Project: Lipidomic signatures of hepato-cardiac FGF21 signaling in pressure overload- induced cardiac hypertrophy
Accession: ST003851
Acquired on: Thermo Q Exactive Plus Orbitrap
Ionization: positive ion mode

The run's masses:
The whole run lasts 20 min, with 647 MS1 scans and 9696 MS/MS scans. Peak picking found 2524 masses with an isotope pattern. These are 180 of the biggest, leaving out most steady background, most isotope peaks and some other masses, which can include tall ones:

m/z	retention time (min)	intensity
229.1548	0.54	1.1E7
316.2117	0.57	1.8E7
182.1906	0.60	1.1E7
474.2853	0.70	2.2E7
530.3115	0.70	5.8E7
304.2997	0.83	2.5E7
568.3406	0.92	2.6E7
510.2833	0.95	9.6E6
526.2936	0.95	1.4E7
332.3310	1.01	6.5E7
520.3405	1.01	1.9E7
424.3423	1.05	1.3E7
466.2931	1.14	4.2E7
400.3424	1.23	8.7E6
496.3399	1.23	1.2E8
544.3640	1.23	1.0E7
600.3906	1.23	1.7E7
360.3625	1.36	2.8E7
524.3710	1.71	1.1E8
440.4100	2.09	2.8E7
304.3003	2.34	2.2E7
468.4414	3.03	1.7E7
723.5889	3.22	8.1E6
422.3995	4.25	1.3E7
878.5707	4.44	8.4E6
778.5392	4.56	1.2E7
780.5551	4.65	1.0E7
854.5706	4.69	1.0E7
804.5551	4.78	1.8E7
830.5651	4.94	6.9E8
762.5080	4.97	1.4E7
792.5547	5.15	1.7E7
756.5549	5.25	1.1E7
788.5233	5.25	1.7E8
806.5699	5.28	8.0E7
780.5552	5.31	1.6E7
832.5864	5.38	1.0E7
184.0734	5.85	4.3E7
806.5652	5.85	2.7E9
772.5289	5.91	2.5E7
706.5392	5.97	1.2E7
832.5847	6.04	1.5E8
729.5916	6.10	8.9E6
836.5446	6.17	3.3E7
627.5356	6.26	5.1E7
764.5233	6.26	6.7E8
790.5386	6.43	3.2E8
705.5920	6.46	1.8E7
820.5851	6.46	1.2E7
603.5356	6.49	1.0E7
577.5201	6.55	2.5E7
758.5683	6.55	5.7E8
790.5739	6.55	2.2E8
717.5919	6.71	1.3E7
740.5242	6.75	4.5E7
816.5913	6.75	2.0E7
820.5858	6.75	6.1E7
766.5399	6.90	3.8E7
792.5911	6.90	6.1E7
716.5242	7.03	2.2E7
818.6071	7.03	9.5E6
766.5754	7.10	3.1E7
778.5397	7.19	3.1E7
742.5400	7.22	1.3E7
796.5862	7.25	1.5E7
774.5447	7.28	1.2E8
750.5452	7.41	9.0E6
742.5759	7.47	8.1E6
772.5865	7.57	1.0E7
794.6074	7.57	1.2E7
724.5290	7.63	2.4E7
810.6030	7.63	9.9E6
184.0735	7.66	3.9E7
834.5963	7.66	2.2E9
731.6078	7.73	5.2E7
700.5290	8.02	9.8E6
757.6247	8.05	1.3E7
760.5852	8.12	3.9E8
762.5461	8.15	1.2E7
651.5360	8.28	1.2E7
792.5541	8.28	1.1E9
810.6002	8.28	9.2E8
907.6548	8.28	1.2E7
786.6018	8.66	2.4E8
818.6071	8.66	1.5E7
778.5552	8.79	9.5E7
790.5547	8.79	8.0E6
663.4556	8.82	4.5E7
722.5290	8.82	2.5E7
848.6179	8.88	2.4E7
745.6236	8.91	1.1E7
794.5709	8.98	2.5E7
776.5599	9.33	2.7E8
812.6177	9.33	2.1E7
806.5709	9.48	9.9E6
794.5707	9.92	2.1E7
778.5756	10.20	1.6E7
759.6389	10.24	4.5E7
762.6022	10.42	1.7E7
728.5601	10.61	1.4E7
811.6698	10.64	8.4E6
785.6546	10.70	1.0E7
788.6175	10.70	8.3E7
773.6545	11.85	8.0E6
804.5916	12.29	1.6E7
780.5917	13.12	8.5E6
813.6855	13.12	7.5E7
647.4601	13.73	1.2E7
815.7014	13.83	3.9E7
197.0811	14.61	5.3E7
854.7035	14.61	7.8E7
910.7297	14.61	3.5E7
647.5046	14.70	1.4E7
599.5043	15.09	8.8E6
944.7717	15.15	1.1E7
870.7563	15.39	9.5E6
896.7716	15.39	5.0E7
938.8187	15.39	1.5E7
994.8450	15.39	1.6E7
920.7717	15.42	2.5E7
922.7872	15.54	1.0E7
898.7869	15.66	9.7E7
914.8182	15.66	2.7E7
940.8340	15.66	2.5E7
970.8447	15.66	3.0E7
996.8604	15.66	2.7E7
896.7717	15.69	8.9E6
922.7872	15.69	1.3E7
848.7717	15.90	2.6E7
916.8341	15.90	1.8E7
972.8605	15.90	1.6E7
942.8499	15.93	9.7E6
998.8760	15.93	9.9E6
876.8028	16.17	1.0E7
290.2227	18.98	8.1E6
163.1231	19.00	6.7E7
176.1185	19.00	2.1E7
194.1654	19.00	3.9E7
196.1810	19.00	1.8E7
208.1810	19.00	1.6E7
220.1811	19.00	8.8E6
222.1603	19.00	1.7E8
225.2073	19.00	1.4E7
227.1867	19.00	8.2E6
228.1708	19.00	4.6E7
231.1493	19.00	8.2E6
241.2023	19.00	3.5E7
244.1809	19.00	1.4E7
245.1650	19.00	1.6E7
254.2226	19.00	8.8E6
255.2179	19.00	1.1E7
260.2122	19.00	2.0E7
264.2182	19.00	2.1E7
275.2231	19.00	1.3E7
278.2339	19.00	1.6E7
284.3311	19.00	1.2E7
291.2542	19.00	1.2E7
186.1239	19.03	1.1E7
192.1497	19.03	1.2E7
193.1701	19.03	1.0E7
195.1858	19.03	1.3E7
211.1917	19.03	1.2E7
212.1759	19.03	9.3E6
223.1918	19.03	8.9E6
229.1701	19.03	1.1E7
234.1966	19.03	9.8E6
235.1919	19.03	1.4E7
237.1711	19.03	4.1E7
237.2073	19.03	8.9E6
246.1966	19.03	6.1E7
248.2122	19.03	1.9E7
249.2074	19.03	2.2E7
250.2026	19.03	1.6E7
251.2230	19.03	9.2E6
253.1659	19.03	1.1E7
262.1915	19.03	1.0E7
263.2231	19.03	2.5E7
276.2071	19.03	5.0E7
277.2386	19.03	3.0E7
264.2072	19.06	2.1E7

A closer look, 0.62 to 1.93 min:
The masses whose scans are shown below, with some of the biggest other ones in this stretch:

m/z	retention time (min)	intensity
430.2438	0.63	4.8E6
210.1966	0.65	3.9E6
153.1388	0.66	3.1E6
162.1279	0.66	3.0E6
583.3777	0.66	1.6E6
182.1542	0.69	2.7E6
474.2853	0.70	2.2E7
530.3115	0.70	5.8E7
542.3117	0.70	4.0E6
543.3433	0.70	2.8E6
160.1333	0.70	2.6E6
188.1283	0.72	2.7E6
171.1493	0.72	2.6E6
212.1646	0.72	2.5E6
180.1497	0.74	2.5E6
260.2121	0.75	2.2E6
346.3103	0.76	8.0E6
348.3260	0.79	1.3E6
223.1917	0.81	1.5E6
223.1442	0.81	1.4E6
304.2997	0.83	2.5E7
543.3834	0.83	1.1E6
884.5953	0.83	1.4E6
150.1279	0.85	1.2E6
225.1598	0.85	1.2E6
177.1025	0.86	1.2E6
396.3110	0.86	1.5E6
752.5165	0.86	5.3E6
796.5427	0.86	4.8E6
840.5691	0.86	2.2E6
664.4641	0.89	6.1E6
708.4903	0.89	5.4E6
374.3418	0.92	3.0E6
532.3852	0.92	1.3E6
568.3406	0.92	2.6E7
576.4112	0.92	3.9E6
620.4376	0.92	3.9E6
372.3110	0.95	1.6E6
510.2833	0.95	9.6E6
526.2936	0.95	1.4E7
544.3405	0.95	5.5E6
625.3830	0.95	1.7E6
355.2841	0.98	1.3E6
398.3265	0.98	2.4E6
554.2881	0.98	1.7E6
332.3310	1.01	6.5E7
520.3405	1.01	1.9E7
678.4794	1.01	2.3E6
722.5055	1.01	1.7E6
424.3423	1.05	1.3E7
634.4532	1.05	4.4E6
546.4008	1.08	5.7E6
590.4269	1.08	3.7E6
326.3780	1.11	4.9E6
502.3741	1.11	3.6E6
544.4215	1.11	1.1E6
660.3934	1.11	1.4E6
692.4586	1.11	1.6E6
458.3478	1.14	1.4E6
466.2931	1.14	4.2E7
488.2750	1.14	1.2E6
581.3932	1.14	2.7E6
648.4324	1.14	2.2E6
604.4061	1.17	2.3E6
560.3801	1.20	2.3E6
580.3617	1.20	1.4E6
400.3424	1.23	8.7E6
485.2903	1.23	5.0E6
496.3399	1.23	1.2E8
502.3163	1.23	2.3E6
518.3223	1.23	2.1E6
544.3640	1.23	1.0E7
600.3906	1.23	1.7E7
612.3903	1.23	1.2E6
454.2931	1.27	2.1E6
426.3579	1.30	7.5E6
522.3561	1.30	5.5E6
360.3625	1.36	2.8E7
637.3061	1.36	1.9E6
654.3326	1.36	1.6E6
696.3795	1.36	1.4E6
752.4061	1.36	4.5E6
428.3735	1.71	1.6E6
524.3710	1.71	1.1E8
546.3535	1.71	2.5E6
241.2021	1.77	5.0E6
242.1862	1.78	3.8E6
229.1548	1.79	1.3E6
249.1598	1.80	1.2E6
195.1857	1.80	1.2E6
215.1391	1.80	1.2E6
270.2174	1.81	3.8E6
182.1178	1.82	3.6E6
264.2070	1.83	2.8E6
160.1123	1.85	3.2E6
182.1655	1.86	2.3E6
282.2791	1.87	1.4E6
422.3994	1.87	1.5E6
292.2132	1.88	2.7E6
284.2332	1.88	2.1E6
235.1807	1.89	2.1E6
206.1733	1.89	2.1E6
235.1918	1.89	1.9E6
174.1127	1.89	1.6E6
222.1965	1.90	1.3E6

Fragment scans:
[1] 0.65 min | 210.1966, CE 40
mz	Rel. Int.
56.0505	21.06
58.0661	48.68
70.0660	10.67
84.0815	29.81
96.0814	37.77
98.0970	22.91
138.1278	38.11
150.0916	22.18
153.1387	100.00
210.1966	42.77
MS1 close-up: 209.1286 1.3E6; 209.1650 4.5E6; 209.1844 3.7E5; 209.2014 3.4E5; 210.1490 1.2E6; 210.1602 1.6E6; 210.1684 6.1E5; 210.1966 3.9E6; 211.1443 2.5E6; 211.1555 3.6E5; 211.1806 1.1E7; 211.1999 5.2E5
Composition C12H24N3+; not identified further. (p = 0.91).
Peak assignments: 56.0505 = C3H6N+ (C9H18N2 lost); 58.0661 = C3H8N+ (C9H16N2 lost); 70.0660 = C4H8N+ (C8H16N2 lost); 84.0815 = C5H10N+ (C7H14N2 lost); 96.0814 = C6H10N+ (C6H14N2 lost); 98.0970 = C6H12N+ (C6H12N2 lost); 138.1278 = C9H16N+ (C3H8N2 lost); 153.1387 = C9H17N2+ (C3H7N lost); 210.1966 = C12H24N3+ precursor

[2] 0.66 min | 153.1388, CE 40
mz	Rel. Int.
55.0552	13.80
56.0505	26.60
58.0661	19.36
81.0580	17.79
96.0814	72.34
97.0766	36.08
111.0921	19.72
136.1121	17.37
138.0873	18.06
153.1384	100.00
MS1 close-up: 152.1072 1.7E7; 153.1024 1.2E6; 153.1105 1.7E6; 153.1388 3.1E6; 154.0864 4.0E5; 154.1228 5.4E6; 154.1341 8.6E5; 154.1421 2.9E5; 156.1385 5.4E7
Composition C9H17N2+; not identified further. (p = 1.00).
Peak assignments: 55.0552 = C4H7+ (C5H10N2 lost); 56.0505 = C3H6N+ (C6H11N lost); 58.0661 = C3H8N+ (C6H9N lost); 96.0814 = C6H10N+ (C3H7N lost); 97.0766 = C5H9N2+ (C4H8 lost); 111.0921 = C6H11N2+ (C3H6 lost); 136.1121 = C9H14N+ (NH3 lost); 153.1384 = C9H17N2+ precursor

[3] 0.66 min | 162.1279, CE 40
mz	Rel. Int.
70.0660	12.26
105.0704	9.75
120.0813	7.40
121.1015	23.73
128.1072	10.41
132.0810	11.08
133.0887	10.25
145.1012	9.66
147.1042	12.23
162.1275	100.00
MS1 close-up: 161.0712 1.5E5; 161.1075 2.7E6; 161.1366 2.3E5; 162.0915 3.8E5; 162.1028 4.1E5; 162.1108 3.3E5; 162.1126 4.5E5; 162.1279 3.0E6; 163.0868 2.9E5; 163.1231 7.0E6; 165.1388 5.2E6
Composition C11H16N+; not identified further. (p = 0.92).
Peak assignments: 70.0660 = C4H8N+ (C7H8 lost); 105.0704 = C8H9+ (C3H7N lost); 121.1015 = C9H13+ (C2H3N lost); 132.0810 = C9H10N+ (C2H6 lost); 145.1012 = C11H13+ (NH3 lost); 147.1042 = C10H13N+•; 162.1275 = C11H16N+ precursor

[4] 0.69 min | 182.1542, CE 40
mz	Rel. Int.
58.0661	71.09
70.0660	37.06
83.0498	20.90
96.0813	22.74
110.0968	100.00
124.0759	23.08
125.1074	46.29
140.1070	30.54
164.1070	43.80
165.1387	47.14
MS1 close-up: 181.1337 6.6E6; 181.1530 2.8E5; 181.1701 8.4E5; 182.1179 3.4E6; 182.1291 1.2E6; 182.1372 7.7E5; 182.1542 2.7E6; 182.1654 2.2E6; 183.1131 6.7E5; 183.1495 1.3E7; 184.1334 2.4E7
Composition C11H20NO+; not identified further. (p = 0.91).
Peak assignments: 58.0661 = C3H8N+ (C8H12O lost); 70.0660 = C4H8N+ (C7H12O lost); 83.0498 = C5H7O+ (C6H13N lost); 96.0813 = C6H10N+ (C5H10O lost); 110.0968 = C7H12N+ (C4H8O lost); 124.0759 = C7H10NO+ (C4H10 lost); 140.1070 = C8H14NO+ (C3H6 lost)

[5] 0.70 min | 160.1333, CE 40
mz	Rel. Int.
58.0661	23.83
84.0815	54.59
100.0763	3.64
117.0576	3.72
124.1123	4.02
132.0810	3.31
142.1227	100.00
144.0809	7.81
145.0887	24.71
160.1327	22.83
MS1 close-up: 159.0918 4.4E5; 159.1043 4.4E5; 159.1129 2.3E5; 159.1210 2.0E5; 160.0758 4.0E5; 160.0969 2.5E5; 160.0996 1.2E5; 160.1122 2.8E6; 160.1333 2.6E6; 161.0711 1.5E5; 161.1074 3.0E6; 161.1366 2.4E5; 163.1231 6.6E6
Composition C8H18NO2+; not identified further. (p = 1.00).
Peak assignments: 58.0661 = C3H8N+ (C5H10O2 lost); 84.0815 = C5H10N+ (C3H8O2 lost); 124.1123 = C8H14N+ (2 H2O lost); 142.1227 = C8H16NO+ (H2O lost); 160.1327 = C8H18NO2+ precursor

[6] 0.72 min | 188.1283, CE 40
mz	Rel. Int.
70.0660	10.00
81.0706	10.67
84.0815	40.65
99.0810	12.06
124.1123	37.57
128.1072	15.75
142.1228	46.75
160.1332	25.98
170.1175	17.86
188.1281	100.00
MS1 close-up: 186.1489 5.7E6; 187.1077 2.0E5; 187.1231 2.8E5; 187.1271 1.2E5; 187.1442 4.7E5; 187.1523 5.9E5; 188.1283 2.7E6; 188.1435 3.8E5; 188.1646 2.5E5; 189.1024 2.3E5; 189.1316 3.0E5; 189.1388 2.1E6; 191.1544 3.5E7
Composition C9H18NO3+; not identified further. (p = 0.99).
Peak assignments: 70.0660 = C4H8N+ (C5H10O3 lost); 81.0706 = C6H9+ (C3H9NO3 lost); 84.0815 = C5H10N+ (C4H8O3 lost); 99.0810 = C6H11O+ (C3H7NO2 lost); 124.1123 = C8H14N+ (CH2O2 + H2O lost); 128.1072 = C7H14NO+ (C2H4O2 lost); 142.1228 = C8H16NO+ (CH2O2 lost); 160.1332 = C8H18NO2+ (CO lost); 170.1175 = C9H16NO2+ (H2O lost); 188.1281 = C9H18NO3+ precursor

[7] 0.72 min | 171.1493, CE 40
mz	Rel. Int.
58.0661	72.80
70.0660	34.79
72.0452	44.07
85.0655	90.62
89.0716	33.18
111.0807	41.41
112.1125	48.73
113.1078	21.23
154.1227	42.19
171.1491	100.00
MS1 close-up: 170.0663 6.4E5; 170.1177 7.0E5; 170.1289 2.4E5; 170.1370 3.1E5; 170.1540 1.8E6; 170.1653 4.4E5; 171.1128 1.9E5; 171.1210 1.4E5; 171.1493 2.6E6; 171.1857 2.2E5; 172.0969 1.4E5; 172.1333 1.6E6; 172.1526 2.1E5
Ion C9H19N2O+, likely [M+H]+ of C9H18N2O; structure open. (p = 0.77).
Peak assignments: 58.0661 = C3H8N+ (C6H11NO lost); 70.0660 = C4H8N+ (C5H11NO lost); 72.0452 = C3H6NO+ (C6H13N lost); 85.0655 = C5H9O+ (C4H10N2 lost); 89.0716 = C3H9N2O+ (C6H10 lost); 111.0807 = C7H11O+ (C2H8N2 lost); 112.1125 = C7H14N+ (C2H5NO lost); 113.1078 = C6H13N2+ (C3H6O lost); 154.1227 = C9H16NO+ (NH3 lost); 171.1491 = C9H19N2O+ precursor

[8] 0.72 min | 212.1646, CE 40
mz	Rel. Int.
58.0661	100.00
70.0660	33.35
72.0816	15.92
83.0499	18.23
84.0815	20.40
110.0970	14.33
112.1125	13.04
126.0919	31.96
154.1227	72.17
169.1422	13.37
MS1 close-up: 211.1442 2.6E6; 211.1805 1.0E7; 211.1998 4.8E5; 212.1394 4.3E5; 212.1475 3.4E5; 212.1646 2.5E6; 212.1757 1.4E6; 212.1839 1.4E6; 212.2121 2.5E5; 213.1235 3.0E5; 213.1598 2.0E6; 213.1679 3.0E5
Composition C12H22NO2+; not identified further. (p = 0.96).
Peak assignments: 58.0661 = C3H8N+ (C9H14O2 lost); 70.0660 = C4H8N+ (C8H14O2 lost); 72.0816 = C4H10N+ (C8H12O2 lost); 83.0499 = C5H7O+ (C7H15NO lost); 84.0815 = C5H10N+ (C7H12O2 lost); 110.0970 = C7H12N+ (C5H10O2 lost); 112.1125 = C7H14N+ (C5H8O2 lost); 126.0919 = C7H12NO+ (C5H10O lost); 154.1227 = C9H16NO+ (C3H6O lost)

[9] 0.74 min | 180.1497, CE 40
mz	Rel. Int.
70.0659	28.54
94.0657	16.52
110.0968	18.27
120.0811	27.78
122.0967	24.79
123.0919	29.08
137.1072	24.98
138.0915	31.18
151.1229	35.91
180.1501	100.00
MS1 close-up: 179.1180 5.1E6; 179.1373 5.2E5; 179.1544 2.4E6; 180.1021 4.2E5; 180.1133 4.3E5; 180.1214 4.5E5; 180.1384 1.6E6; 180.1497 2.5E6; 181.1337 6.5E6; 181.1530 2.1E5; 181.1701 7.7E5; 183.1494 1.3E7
Composition C10H18N3+; not identified further. (p = 0.99).
Peak assignments: 70.0659 = C4H8N+ (C6H10N2 lost); 94.0657 = C6H8N+ (C4H10N2 lost); 110.0968 = C7H12N+ (C3H6N2 lost); 123.0919 = C7H11N2+ (C3H7N lost); 137.1072 = C8H13N2+ (C2H5N lost); 151.1229 = C9H15N2+ (CH3N lost); 180.1501 = C10H18N3+ precursor

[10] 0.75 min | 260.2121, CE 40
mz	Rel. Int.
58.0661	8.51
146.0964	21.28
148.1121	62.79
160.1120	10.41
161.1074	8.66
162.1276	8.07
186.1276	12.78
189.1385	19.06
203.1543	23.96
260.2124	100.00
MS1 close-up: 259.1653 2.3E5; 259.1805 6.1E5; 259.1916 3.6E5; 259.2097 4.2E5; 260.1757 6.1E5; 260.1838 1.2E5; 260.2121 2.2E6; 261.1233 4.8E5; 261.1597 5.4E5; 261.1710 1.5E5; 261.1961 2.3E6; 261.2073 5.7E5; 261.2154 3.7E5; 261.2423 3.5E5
Composition C16H26N3+; not identified further. This ion alone may not settle the call. (p = 0.93).
Peak assignments: 58.0661 = C3H8N+; 146.0964 = C10H12N+ (C6H14N2 lost); 148.1121 = C10H14N+ (C6H12N2 lost); 160.1120 = C11H14N+ (C5H12N2 lost); 161.1074 = C10H13N2+ (C6H13N lost); 162.1276 = C11H16N+ (C5H10N2 lost); 260.2124 = C16H26N3+ precursor

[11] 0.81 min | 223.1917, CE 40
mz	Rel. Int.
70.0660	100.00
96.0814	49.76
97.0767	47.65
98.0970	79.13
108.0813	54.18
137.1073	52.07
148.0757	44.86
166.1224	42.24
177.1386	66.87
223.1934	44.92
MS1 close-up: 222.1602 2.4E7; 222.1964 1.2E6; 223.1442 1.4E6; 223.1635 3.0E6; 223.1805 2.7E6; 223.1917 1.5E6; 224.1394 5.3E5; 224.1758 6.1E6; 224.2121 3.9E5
Composition C12H23N4+; not identified further. This ion alone may not settle the call. (p = 0.91).
Peak assignments: 70.0660 = C4H8N+ (C8H15N3 lost); 96.0814 = C6H10N+ (C6H13N3 lost); 97.0767 = C5H9N2+ (C7H14N2 lost); 98.0970 = C6H12N+ (C6H11N3 lost); 108.0813 = C7H10N+ (C5H13N3 lost); 137.1073 = C8H13N2+ (C4H10N2 lost); 166.1224 = C8H14N4+•; 223.1934 = C12H23N4+ precursor

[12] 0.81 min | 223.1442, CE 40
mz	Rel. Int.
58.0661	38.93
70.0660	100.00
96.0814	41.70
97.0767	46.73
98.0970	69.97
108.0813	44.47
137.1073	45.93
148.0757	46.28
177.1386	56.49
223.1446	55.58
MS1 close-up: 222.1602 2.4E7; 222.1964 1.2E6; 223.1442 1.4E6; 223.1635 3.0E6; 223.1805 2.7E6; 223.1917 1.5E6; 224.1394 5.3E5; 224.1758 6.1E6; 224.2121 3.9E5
Composition C12H19N2O2+; not identified further. This ion alone may not settle the call. (p = 0.93).
Peak assignments: 58.0661 = C3H8N+ (C9H11NO2 lost); 70.0660 = C4H8N+ (C8H11NO2 lost); 96.0814 = C6H10N+ (C6H9NO2 lost); 97.0767 = C5H9N2+ (C7H10O2 lost); 98.0970 = C6H12N+ (C6H7NO2 lost); 108.0813 = C7H10N+ (C5H9NO2 lost); 137.1073 = C8H13N2+ (C4H6O2 lost); 148.0757 = C9H10NO+ (C3H9NO lost); 177.1386 = C11H17N2+ (CH2O2 lost); 223.1446 = C12H19N2O2+ precursor

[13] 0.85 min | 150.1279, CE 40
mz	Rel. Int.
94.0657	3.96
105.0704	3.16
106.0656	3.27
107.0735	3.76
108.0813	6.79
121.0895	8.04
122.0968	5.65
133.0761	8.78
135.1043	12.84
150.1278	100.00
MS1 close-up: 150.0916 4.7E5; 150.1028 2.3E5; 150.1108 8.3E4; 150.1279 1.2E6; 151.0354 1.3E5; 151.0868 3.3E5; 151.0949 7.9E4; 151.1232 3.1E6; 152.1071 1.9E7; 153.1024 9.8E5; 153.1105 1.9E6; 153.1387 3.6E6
Composition C10H16N+; not identified further. (p = 1.00).
Peak assignments: 94.0657 = C6H8N+ (C4H8 lost); 105.0704 = C8H9+ (C2H7N lost); 106.0656 = C7H8N+ (C3H8 lost); 107.0735 = C7H9N+•; 108.0813 = C7H10N+ (C3H6 lost); 121.0895 = C8H11N+•; 150.1278 = C10H16N+ precursor

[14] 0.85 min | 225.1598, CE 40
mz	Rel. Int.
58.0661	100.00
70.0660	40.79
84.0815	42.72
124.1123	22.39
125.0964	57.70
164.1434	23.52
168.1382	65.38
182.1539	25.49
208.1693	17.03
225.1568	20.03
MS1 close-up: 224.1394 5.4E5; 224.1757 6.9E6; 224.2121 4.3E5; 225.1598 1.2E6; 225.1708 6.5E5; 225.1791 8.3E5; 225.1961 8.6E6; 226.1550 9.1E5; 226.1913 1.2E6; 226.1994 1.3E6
Composition C12H21N2O2+; not identified further. This ion alone may not settle the call. (p = 0.94).
Peak assignments: 58.0661 = C3H8N+ (C9H13NO2 lost); 70.0660 = C4H8N+ (C8H13NO2 lost); 84.0815 = C5H10N+ (C7H11NO2 lost); 124.1123 = C8H14N+ (C4H7NO2 lost); 125.0964 = C8H13O+ (C4H8N2O lost); 164.1434 = C11H18N+ (CH3NO2 lost); 168.1382 = C10H18NO+ (C2H3NO lost); 182.1539 = C11H20NO+ (HNCO lost)

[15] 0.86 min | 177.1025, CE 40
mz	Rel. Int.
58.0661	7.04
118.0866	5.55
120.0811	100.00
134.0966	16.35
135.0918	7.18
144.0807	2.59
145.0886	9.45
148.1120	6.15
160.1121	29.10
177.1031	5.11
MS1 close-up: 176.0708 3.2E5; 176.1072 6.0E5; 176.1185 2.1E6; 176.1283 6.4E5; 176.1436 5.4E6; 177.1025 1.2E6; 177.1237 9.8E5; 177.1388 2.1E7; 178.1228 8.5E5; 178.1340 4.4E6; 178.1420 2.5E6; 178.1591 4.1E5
Composition C10H13N2O+; not identified further. (p = 0.95).
Peak assignments: 58.0661 = C3H8N+ (C7H5NO lost); 177.1031 = C10H13N2O+ precursor

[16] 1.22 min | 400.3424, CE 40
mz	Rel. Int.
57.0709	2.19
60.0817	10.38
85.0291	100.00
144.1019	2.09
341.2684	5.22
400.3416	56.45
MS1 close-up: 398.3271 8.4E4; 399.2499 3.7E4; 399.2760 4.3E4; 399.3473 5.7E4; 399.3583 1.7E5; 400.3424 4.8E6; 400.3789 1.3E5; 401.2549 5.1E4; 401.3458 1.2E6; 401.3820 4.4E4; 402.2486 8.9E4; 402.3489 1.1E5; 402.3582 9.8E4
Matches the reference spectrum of CAR 16:0: C23H46NO4, ion [M]+. (acylcarnitine).
Peak assignments: 57.0709 = C4H9+; 60.0817 = C3H10N+; 85.0291 = C4H5O2+; 144.1019 = C7H14NO2+; 400.3416 = C23H46NO4+ precursor

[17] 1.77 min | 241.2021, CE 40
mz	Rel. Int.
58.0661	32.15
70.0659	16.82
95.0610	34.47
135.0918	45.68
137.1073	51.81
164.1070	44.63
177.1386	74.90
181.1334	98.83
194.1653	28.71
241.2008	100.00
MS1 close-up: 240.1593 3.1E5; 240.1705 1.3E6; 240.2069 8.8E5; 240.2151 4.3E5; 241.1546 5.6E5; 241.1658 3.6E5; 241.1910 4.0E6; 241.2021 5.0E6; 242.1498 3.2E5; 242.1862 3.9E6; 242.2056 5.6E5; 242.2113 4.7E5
By mass alone: 95.0610 C5H7N2+, 70.0659 C4H8N+, 58.0661 C3H8N+. Often a marker: 70.0659 (proline immonium); isomers are possible. No confident formula. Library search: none. The spectrum may be mixed.

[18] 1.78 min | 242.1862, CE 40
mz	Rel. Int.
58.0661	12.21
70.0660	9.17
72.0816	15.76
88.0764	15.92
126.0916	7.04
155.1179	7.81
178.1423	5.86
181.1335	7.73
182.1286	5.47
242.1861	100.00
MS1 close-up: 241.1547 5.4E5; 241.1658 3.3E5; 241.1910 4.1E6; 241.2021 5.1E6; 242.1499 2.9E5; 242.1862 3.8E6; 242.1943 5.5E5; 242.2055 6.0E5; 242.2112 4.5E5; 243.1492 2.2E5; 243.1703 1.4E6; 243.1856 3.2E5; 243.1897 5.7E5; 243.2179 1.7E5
Candidate ion formulas, none certain: C12H24N3O2+ 0.81. The first would be C12H23N3O2 as [M+H]+. Assuming C12H24N3O2+: assigned product ions: 155.1179 C8H15N2O+, 126.0916 C7H12NO+, 88.0764 C4H10NO+, 72.0816 C4H10N+, 70.0660 C4H8N+, 58.0661 C3H8N+. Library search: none.

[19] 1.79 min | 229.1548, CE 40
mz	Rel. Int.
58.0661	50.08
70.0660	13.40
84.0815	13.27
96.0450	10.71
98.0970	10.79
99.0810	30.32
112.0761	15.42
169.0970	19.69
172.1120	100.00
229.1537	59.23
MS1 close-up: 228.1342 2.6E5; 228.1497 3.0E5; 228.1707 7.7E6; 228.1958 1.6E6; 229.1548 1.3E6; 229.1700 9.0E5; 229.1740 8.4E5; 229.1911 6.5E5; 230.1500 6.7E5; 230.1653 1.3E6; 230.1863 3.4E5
Composition C11H21N2O3+; not identified further. This ion alone may not settle the call. (p = 0.90) The spectrum may be mixed.
Peak assignments: 58.0661 = C3H8N+ (C8H13NO3 lost); 70.0660 = C4H8N+ (C7H13NO3 lost); 84.0815 = C5H10N+ (C6H11NO3 lost); 96.0450 = C5H6NO+ (C6H15NO2 lost); 98.0970 = C6H12N+ (C5H9NO3 lost); 99.0810 = C6H11O+ (C5H10N2O2 lost); 112.0761 = C6H10NO+ (C5H11NO2 lost); 229.1537 = C11H21N2O3+ precursor

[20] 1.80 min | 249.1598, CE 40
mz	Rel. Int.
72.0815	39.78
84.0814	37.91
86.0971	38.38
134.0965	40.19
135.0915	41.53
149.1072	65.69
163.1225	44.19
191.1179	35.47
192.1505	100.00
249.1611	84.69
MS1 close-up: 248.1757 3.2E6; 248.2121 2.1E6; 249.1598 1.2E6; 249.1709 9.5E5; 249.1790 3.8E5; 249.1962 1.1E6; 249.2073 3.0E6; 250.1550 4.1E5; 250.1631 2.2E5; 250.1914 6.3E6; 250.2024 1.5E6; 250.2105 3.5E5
By mass alone: 86.0971 C5H12N+, 84.0814 C5H10N+, 72.0815 C4H10N+. Often a marker: 86.0971 (leucine or isoleucine immonium), 84.0814 (lysine or pipecolate immonium); isomers are possible. No confident formula. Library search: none. The spectrum may be mixed.

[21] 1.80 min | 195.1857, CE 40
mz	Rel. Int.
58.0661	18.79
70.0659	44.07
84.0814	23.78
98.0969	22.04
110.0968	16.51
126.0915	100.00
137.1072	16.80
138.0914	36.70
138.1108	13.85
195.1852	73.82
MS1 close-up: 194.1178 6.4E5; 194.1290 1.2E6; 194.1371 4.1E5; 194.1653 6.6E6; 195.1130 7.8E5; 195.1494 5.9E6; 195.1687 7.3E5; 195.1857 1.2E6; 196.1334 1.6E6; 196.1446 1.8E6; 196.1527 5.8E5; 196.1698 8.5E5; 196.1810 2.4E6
Best ion formula, uncertain: C12H23N2+. This spectrum alone may not be enough to confirm it. The spectrum may be mixed.

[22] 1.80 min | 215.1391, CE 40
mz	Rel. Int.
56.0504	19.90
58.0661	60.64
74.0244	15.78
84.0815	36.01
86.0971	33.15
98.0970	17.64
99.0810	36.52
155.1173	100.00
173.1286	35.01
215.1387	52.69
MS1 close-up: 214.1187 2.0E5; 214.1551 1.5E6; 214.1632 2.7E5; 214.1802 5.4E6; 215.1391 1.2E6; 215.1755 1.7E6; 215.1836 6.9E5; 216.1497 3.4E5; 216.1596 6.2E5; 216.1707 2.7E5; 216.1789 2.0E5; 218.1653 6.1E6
Ion C10H19N2O3+, likely [M+H]+ of C10H18N2O3; structure open. (p = 0.87) The spectrum may be mixed.
Peak assignments: 56.0504 = C3H6N+ (C7H13NO3 lost); 58.0661 = C3H8N+ (C7H11NO3 lost); 74.0244 = C2H4NO2+ (C8H15NO lost); 84.0815 = C5H10N+ (C5H9NO3 lost); 86.0971 = C5H12N+ (C5H7NO3 lost); 98.0970 = C6H12N+ (C4H7NO3 lost); 99.0810 = C6H11O+ (C4H8N2O2 lost); 173.1286 = C8H17N2O2+ (C2H2O lost); 215.1387 = C10H19N2O3+ precursor

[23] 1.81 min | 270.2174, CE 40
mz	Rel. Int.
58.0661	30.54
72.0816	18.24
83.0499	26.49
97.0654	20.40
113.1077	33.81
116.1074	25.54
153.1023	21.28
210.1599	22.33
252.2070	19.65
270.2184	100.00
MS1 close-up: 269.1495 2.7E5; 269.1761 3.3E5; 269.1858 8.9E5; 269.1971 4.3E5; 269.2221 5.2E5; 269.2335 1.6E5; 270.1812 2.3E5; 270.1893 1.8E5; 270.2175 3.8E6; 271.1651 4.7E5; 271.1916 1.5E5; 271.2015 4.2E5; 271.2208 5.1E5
Precursor loses H2O to 252.2070. Candidate ion formulas, none certain: C14H28N3O2+ 0.81. The first would be C14H27N3O2 as [M+H]+. Assuming C14H28N3O2+: fragment formulas: 153.1023 C8H13N2O+, 116.1074 C6H14NO+, 113.1077 C6H13N2+, 97.0654 C6H9O+, 83.0499 C5H7O+, 72.0816 C4H10N+, 58.0661 C3H8N+. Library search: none.

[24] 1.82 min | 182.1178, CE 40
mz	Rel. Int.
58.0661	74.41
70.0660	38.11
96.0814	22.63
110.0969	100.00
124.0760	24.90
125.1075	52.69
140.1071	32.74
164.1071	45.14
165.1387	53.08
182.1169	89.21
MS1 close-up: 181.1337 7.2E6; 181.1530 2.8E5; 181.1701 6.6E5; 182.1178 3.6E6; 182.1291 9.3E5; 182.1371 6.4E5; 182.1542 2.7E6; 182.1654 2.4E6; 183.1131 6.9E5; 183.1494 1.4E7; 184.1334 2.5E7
Precursor loses H2O to 164.1071, C2H2O to 140.1071. By mass alone: 125.1075 C7H13N2+, 110.0969 C7H12N+, 96.0814 C6H10N+, 70.0660 C4H8N+, 58.0661 C3H8N+. Often a marker: 70.0660 (proline immonium); isomers are possible. No confident formula. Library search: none. The spectrum may be mixed.

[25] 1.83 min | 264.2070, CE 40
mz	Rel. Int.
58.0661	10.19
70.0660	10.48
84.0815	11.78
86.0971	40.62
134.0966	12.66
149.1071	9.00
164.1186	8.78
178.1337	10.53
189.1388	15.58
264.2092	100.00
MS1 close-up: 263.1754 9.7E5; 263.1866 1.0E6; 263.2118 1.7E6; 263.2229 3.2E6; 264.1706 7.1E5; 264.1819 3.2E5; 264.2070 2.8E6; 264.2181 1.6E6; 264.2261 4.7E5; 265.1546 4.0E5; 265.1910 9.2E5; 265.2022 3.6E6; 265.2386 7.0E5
By mass alone: 164.1186 C9H14N3+, 86.0971 C5H12N+, 84.0815 C5H10N+, 70.0660 C4H8N+, 58.0661 C3H8N+. Often a marker: 86.0971 (leucine or isoleucine immonium), 84.0815 (lysine or pipecolate immonium), 70.0660 (proline immonium); isomers are possible. No confident formula. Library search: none. The spectrum may be mixed.

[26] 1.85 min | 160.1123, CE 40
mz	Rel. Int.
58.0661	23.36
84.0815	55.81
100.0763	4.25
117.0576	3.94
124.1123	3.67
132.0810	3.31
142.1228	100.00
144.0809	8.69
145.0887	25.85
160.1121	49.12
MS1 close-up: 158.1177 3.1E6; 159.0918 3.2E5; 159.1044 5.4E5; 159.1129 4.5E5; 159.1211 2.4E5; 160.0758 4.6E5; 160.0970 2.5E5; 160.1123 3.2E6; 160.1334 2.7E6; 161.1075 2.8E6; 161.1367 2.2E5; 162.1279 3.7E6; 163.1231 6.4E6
Ion C11H14N+, likely [M+H]+ of C11H13N; structure open. (p = 0.84) The spectrum may be mixed.
Peak assignments: 58.0661 = C3H8N+ (C8H6 lost); 84.0815 = C5H10N+ (C6H4 lost); 144.0809 = C10H10N+ (CH4 lost); 145.0887 = C10H11N+•; 160.1121 = C11H14N+ precursor

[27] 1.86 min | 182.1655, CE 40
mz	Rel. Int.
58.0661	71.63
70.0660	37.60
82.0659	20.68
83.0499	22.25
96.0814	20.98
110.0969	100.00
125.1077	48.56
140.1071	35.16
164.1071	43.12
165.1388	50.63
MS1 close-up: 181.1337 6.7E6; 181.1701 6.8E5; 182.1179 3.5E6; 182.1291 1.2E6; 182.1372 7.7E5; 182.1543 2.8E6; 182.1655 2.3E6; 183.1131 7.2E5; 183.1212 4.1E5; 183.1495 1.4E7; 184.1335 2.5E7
Ion C10H20N3+, likely [M+H]+ of C10H19N3; structure open. (p = 0.70) The spectrum may be mixed.
Peak assignments: 58.0661 = C3H8N+ (C7H12N2 lost); 70.0660 = C4H8N+ (C6H12N2 lost); 82.0659 = C5H8N+ (C5H12N2 lost); 96.0814 = C6H10N+ (C4H10N2 lost); 110.0969 = C7H12N+ (C3H8N2 lost); 125.1077 = C7H13N2+ (C3H7N lost); 165.1388 = C10H17N2+ (NH3 lost)

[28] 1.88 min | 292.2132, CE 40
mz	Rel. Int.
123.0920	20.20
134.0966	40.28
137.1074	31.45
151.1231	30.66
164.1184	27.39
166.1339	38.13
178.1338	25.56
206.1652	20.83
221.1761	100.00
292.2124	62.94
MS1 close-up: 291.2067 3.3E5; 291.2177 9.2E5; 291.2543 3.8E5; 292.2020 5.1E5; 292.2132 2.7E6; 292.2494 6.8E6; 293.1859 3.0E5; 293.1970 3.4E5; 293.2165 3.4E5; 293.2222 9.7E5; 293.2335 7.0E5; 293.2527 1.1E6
By mass alone: 164.1184 C9H14N3+, 137.1074 C8H13N2+, 123.0920 C7H11N2+. No confident formula. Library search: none. The spectrum may be mixed.

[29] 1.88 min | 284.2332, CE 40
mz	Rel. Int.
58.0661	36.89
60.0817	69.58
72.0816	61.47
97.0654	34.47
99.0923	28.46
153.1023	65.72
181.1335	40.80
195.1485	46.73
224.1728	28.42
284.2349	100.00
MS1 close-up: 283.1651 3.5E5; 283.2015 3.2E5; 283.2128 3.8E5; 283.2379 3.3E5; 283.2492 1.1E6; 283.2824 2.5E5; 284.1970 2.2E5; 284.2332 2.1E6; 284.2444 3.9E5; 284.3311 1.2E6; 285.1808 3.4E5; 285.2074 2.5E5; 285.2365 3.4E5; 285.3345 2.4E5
By mass alone: 99.0923 C5H11N2+, 97.0654 C6H9O+, 72.0816 C4H10N+, 60.0817 C3H10N+, 58.0661 C3H8N+. No confident formula. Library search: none. The spectrum may be mixed.

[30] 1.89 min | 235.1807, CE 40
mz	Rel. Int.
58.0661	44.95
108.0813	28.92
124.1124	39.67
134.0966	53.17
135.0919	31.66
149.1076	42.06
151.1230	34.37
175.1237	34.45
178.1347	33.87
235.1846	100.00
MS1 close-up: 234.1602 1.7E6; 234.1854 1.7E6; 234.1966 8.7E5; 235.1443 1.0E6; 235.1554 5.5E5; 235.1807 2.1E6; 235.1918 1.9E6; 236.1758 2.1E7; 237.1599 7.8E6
By mass alone: 149.1076 C9H13N2+, 124.1124 C8H14N+, 108.0813 C7H10N+, 58.0661 C3H8N+. Candidate ion formulas, none certain: C14H23N2O+ 0.45. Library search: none. The spectrum may be mixed.

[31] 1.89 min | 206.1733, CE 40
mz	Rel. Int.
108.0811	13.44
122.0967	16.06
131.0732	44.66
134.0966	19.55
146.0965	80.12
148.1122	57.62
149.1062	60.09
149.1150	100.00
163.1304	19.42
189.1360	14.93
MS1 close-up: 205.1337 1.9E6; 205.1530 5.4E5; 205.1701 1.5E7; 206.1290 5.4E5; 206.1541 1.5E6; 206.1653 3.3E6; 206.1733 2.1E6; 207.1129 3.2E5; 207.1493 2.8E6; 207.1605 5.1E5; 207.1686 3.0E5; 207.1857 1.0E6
No confident formula. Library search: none. The spectrum may be mixed.

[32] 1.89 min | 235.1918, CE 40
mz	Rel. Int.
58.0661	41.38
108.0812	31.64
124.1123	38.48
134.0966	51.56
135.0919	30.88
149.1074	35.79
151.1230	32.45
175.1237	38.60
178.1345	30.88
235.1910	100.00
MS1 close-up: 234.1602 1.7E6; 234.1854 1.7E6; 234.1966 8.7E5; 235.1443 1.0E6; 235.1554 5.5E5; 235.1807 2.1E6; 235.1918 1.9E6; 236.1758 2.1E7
By mass alone: 124.1123 C8H14N+, 108.0812 C7H10N+, 58.0661 C3H8N+. Candidate ion formulas, none certain: C13H23N4+ 0.39. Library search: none. The spectrum may be mixed.

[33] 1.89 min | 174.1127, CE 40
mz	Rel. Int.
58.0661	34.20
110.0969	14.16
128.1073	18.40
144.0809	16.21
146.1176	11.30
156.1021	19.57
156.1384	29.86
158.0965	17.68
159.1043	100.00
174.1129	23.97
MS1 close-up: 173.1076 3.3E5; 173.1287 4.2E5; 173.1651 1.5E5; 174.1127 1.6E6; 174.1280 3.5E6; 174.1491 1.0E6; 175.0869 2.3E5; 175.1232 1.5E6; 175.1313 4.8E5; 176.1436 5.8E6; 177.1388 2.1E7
Ion C8H16NO3+, likely [M+H]+ of C8H15NO3; structure open. The spectrum may be mixed.

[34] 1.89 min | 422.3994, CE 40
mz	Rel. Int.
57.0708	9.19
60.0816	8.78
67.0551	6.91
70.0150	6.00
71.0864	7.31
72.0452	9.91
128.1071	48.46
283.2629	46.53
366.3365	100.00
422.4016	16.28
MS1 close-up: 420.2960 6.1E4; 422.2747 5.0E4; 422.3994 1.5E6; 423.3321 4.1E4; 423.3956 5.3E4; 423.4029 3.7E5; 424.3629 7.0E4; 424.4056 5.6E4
Best ion formula, uncertain: C27H52NO2+.

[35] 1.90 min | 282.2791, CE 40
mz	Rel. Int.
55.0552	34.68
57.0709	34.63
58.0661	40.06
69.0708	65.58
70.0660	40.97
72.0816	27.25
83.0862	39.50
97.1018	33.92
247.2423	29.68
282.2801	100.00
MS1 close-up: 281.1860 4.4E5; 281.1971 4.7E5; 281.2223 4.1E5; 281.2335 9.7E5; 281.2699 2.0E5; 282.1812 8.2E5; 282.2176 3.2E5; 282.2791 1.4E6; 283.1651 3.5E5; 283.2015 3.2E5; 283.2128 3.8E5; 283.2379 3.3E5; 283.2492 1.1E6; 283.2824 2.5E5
Ion C18H36NO+, likely [M+H]+ of C18H35NO; structure open. (p = 0.70) The spectrum may be mixed.
Peak assignments: 55.0552 = C4H7+; 57.0709 = C4H9+; 58.0661 = C3H8N+; 69.0708 = C5H9+; 70.0660 = C4H8N+; 72.0816 = C4H10N+; 83.0862 = C6H11+ (C12H25NO lost); 97.1018 = C7H13+ (C11H23NO lost); 247.2423 = C18H31+ (H2O + NH3 lost); 282.2801 = C18H36NO+ precursor

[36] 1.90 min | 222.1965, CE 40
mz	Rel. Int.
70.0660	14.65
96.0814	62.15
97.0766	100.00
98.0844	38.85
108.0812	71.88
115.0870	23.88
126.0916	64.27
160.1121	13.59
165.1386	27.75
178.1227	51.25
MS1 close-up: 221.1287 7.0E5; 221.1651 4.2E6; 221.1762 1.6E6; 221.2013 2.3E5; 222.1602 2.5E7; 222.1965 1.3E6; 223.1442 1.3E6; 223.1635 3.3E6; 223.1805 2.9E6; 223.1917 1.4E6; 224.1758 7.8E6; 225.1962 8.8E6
Best ion formula, uncertain: C13H24N3+. This spectrum alone may not be enough to confirm it. (p = 0.75) The spectrum may be mixed.
Peak assignments: 70.0660 = C4H8N+ (C9H16N2 lost); 96.0814 = C6H10N+ (C7H14N2 lost); 97.0766 = C5H9N2+ (C8H15N lost); 108.0812 = C7H10N+ (C6H14N2 lost); 165.1386 = C10H17N2+ (C3H7N lost)

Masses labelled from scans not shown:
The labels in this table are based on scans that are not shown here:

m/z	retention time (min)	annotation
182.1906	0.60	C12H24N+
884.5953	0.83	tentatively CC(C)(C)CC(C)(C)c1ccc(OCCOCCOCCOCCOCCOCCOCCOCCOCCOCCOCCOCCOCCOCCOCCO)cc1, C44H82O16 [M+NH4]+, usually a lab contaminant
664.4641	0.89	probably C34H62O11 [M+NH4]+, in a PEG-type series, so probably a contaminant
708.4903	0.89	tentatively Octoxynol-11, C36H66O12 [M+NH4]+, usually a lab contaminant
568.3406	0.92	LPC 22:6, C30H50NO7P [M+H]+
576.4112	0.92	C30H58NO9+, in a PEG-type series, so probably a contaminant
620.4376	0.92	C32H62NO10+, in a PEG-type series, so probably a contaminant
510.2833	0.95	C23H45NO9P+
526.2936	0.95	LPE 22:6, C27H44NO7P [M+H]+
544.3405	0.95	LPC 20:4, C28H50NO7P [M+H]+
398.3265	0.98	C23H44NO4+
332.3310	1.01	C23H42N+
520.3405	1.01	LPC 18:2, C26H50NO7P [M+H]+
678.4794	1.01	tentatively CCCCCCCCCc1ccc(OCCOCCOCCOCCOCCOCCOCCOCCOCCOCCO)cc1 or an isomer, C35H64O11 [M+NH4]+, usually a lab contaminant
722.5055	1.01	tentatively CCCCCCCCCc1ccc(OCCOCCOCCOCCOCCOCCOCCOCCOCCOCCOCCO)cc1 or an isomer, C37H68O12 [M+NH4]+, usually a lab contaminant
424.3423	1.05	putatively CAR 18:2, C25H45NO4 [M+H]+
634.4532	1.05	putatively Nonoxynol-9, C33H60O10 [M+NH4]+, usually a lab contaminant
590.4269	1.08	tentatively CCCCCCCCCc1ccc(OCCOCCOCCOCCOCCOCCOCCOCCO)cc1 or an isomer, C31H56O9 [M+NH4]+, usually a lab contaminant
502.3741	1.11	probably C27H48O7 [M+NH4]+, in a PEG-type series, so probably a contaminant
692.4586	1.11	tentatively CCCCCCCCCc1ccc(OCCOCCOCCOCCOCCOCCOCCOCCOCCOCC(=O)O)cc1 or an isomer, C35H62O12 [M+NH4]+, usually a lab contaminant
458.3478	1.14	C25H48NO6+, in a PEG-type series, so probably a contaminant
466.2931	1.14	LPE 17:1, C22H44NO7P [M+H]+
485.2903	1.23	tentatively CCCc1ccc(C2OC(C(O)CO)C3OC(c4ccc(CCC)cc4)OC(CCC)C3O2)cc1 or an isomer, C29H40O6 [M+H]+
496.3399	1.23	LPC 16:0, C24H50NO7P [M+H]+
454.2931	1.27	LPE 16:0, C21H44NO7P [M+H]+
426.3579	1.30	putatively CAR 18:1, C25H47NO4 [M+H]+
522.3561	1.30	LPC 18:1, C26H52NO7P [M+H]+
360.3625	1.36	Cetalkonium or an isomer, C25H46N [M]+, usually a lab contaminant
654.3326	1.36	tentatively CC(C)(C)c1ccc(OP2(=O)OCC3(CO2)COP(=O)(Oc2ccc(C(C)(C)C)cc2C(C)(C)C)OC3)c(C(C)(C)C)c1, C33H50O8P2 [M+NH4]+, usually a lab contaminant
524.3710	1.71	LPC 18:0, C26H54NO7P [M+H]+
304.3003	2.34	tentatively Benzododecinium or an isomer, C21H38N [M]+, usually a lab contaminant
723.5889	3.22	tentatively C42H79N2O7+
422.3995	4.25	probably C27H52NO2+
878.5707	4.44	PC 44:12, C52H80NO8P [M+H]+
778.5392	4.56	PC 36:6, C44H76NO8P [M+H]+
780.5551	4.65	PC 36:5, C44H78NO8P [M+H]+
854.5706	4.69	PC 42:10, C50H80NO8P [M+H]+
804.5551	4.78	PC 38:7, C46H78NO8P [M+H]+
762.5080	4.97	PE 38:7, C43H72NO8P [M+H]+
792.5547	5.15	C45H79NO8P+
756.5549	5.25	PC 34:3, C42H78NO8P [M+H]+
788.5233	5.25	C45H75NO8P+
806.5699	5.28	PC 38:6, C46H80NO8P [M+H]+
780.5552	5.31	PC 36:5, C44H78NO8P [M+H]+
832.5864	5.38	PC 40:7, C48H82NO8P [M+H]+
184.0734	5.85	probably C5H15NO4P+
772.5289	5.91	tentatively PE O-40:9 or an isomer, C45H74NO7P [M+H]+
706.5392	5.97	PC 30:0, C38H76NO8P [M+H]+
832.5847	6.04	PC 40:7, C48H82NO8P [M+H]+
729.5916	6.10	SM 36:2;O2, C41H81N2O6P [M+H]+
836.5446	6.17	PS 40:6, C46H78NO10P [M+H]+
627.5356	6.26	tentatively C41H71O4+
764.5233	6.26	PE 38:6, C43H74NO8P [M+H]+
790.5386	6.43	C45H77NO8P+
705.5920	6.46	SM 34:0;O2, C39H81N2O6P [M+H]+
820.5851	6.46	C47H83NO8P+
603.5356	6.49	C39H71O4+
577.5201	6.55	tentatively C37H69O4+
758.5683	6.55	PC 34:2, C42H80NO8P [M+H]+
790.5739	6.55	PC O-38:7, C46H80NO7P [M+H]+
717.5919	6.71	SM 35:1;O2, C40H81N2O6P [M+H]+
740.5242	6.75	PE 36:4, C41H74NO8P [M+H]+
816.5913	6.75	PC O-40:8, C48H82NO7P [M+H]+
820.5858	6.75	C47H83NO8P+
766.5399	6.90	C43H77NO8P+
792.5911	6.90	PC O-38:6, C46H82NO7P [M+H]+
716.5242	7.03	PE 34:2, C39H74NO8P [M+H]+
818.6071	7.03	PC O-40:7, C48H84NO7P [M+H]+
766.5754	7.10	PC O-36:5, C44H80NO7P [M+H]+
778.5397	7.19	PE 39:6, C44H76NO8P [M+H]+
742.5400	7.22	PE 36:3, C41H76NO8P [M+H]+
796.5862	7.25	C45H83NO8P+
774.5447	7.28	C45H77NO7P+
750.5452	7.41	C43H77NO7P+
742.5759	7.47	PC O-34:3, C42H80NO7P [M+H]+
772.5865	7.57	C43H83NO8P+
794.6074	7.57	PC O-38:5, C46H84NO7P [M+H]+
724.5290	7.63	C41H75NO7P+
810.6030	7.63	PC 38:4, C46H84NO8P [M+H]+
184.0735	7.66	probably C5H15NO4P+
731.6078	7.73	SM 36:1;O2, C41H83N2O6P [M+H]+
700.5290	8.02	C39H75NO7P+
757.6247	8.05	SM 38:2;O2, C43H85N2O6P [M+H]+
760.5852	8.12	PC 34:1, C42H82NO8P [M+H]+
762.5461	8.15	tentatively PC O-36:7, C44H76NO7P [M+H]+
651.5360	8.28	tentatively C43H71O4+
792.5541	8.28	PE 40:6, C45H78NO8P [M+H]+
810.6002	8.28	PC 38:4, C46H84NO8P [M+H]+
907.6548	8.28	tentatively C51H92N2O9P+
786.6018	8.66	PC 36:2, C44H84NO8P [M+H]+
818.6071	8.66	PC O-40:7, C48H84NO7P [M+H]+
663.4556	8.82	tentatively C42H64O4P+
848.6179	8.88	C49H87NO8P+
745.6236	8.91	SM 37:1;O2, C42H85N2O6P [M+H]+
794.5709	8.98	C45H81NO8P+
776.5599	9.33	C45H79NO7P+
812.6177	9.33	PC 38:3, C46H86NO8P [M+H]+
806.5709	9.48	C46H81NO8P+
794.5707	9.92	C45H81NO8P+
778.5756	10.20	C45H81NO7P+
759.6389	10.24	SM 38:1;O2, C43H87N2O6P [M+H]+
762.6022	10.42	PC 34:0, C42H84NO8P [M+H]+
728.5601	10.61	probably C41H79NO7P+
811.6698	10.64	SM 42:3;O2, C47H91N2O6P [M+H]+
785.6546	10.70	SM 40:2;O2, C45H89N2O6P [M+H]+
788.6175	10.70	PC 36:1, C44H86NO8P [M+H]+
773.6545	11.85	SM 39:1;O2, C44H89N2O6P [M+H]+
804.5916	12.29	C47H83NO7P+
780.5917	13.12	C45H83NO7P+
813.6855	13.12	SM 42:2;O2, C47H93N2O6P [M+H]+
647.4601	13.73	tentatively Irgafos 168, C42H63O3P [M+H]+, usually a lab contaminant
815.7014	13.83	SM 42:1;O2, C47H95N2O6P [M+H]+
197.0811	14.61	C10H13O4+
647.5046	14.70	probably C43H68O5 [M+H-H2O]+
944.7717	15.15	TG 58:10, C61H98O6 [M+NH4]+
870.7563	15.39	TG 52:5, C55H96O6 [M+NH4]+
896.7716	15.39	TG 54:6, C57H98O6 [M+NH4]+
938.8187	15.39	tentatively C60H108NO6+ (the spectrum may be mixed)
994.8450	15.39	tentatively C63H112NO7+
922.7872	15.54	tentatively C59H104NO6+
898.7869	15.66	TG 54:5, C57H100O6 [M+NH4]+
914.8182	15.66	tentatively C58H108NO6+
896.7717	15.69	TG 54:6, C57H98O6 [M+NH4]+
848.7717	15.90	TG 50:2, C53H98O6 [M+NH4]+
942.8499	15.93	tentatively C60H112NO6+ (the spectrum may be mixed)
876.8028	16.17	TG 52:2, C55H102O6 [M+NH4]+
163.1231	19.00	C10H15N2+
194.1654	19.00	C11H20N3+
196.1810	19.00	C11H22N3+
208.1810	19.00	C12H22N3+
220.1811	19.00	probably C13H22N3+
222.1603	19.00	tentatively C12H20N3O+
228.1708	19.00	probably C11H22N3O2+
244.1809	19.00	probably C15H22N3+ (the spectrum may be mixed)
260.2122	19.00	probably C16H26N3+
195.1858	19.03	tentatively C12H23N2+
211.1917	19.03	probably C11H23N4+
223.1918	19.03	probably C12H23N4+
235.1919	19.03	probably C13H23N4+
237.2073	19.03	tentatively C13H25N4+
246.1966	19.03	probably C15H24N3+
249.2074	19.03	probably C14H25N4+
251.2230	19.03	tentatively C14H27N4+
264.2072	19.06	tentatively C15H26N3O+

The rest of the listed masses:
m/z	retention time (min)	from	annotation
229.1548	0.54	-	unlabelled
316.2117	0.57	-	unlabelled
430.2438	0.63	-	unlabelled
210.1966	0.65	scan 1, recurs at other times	C12H24N3+ (perhaps background, or a peak's tail)
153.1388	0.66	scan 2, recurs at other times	C9H17N2+ (perhaps background, or a peak's tail)
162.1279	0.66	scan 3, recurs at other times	C11H16N+ (perhaps background, or a peak's tail)
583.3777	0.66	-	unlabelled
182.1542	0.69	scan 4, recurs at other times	C11H20NO+ (perhaps background, or a peak's tail)
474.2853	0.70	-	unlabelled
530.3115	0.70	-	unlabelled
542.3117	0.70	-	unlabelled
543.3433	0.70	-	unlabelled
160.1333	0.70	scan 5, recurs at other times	C8H18NO2+ (perhaps background, or a peak's tail)
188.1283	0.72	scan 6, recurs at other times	C9H18NO3+ (perhaps background, or a peak's tail)
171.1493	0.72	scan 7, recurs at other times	probably C9H18N2O [M+H]+ (perhaps background, or a peak's tail)
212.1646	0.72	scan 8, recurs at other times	C12H22NO2+ (perhaps background, or a peak's tail)
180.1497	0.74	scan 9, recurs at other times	C10H18N3+ (perhaps background, or a peak's tail)
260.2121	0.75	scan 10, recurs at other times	probably C16H26N3+ (perhaps background, or a peak's tail)
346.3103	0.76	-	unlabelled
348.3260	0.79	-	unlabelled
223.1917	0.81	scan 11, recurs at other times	probably C12H23N4+ (perhaps background, or a peak's tail)
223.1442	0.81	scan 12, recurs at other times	probably C12H19N2O2+ (perhaps background, or a peak's tail)
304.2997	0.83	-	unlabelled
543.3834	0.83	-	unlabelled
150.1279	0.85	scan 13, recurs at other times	C10H16N+ (perhaps background, or a peak's tail)
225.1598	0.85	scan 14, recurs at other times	probably C12H21N2O2+ (perhaps background, or a peak's tail)
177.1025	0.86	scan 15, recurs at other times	C10H13N2O+ (perhaps background, or a peak's tail)
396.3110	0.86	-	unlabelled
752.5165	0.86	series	probably a PEG-type polymer or detergent, one of a series 44.026 Da apart in neutral mass
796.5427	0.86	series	probably a PEG-type polymer or detergent, one of a series 44.026 Da apart in neutral mass
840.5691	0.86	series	probably a PEG-type polymer or detergent, one of a series 44.026 Da apart in neutral mass
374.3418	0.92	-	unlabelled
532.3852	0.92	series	probably a PEG-type polymer or detergent, one of a series 44.026 Da apart in neutral mass
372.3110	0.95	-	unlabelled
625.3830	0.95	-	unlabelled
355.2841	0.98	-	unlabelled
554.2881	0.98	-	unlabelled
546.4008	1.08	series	probably a PEG-type polymer or detergent, one of a series 44.026 Da apart in neutral mass
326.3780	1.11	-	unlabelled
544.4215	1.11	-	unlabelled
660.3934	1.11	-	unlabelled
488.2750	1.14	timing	probably [M+Na]+ of the molecule that gives 466.2931 (LPE 17:1)
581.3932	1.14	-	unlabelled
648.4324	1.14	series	probably a PEG-type polymer or detergent, one of a series 44.026 Da apart in neutral mass
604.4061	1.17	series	probably a PEG-type polymer or detergent, one of a series 44.026 Da apart in neutral mass
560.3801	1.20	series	probably a PEG-type polymer or detergent, one of a series 44.026 Da apart in neutral mass
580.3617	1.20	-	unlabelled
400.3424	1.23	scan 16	putatively CAR 16:0, C23H46NO4 [M]+
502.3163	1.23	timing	probably [M+NH4]+ of the molecule that gives 485.2903 (C29H40O6)
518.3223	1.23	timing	probably [M+Na]+ of the molecule that gives 496.3399 (LPC 16:0)
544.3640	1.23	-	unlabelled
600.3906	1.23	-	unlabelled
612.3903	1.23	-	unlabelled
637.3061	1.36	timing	probably [M+H]+ of the molecule that gives 654.3326 (C33H50O8P2), usually a lab contaminant
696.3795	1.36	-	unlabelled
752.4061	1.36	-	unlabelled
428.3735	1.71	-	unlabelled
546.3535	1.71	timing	probably [M+Na]+ of the molecule that gives 524.3710 (LPC 18:0)
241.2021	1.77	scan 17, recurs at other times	unlabelled (perhaps background, or a peak's tail)
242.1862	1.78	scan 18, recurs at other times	unlabelled (perhaps background, or a peak's tail)
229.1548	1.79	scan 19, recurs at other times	probably C11H21N2O3+ (the spectrum may be mixed) (perhaps background, or a peak's tail)
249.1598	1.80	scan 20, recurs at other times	unlabelled (perhaps background, or a peak's tail)
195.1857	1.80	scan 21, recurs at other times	tentatively C12H23N2+ (the spectrum may be mixed) (perhaps background, or a peak's tail)
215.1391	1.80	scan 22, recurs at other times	probably C10H18N2O3 [M+H]+ (the spectrum may be mixed) (perhaps background, or a peak's tail)
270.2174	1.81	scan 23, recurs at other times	unlabelled (perhaps background, or a peak's tail)
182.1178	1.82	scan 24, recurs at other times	unlabelled (perhaps background, or a peak's tail)
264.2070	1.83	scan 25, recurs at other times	unlabelled (perhaps background, or a peak's tail)
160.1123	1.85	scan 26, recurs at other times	probably C11H13N [M+H]+ (the spectrum may be mixed) (perhaps background, or a peak's tail)
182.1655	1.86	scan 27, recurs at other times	probably C10H19N3 [M+H]+ (the spectrum may be mixed) (perhaps background, or a peak's tail)
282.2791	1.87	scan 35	probably C18H35NO [M+H]+ (the spectrum may be mixed)
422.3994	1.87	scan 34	tentatively C27H52NO2+
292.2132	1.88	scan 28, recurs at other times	unlabelled (perhaps background, or a peak's tail)
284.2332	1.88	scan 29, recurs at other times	unlabelled (perhaps background, or a peak's tail)
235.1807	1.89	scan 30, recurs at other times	unlabelled (perhaps background, or a peak's tail)
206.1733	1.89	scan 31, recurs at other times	unlabelled (perhaps background, or a peak's tail)
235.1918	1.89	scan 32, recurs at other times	unlabelled (perhaps background, or a peak's tail)
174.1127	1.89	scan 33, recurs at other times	probably C8H15NO3 [M+H]+ (the spectrum may be mixed) (perhaps background, or a peak's tail)
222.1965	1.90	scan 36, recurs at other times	tentatively C13H24N3+ (the spectrum may be mixed) (perhaps background, or a peak's tail)
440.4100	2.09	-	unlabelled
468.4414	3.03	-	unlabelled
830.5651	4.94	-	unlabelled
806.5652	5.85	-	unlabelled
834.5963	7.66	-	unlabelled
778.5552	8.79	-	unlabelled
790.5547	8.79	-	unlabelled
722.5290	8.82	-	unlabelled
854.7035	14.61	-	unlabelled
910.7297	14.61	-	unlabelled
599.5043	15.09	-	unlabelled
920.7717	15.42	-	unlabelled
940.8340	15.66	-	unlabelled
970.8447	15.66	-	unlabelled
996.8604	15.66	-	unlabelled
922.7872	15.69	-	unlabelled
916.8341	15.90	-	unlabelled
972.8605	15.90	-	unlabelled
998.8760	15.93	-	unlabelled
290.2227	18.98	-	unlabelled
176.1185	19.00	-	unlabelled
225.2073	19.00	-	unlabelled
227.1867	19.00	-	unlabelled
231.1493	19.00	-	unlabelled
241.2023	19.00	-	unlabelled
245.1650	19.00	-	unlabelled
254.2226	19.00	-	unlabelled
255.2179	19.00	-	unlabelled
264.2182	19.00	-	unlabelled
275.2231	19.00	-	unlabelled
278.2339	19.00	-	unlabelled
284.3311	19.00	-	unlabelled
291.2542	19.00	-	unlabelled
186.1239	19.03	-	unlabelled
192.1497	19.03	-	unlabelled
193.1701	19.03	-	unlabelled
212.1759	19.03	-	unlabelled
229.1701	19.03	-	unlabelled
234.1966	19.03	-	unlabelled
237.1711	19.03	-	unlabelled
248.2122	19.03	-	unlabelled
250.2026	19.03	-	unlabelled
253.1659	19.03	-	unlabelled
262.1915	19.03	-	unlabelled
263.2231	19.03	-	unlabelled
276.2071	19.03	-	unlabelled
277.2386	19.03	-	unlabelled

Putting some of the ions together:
- At 1.14 min, 2 masses probably come from one molecule, LPE 17:1 (C22H44NO7P): 466.2931 [M+H]+ and 488.2750 [M+Na]+.
- At 1.23 min, 2 masses probably come from one molecule, LPC 16:0 (C24H50NO7P): 496.3399 [M+H]+ and 518.3223 [M+Na]+.
- At 1.23 min, 2 masses probably come from one molecule, tentatively CCCc1ccc(C2OC(C(O)CO)C3OC(c4ccc(CCC)cc4)OC(CCC)C3O2)cc1 or an isomer (C29H40O6): 485.2903 [M+H]+ and 502.3163 [M+NH4]+.
- At 1.36 min, 2 masses probably come from one molecule, tentatively CC(C)(C)c1ccc(OP2(=O)OCC3(CO2)COP(=O)(Oc2ccc(C(C)(C)C)cc2C(C)(C)C)OC3)c(C(C)(C)C)c1 (C33H50O8P2), usually a lab contaminant: 654.3326 [M+NH4]+ and 637.3061 [M+H]+.
- At 1.71 min, 2 masses probably come from one molecule, LPC 18:0 (C26H54NO7P): 524.3710 [M+H]+ and 546.3535 [M+Na]+.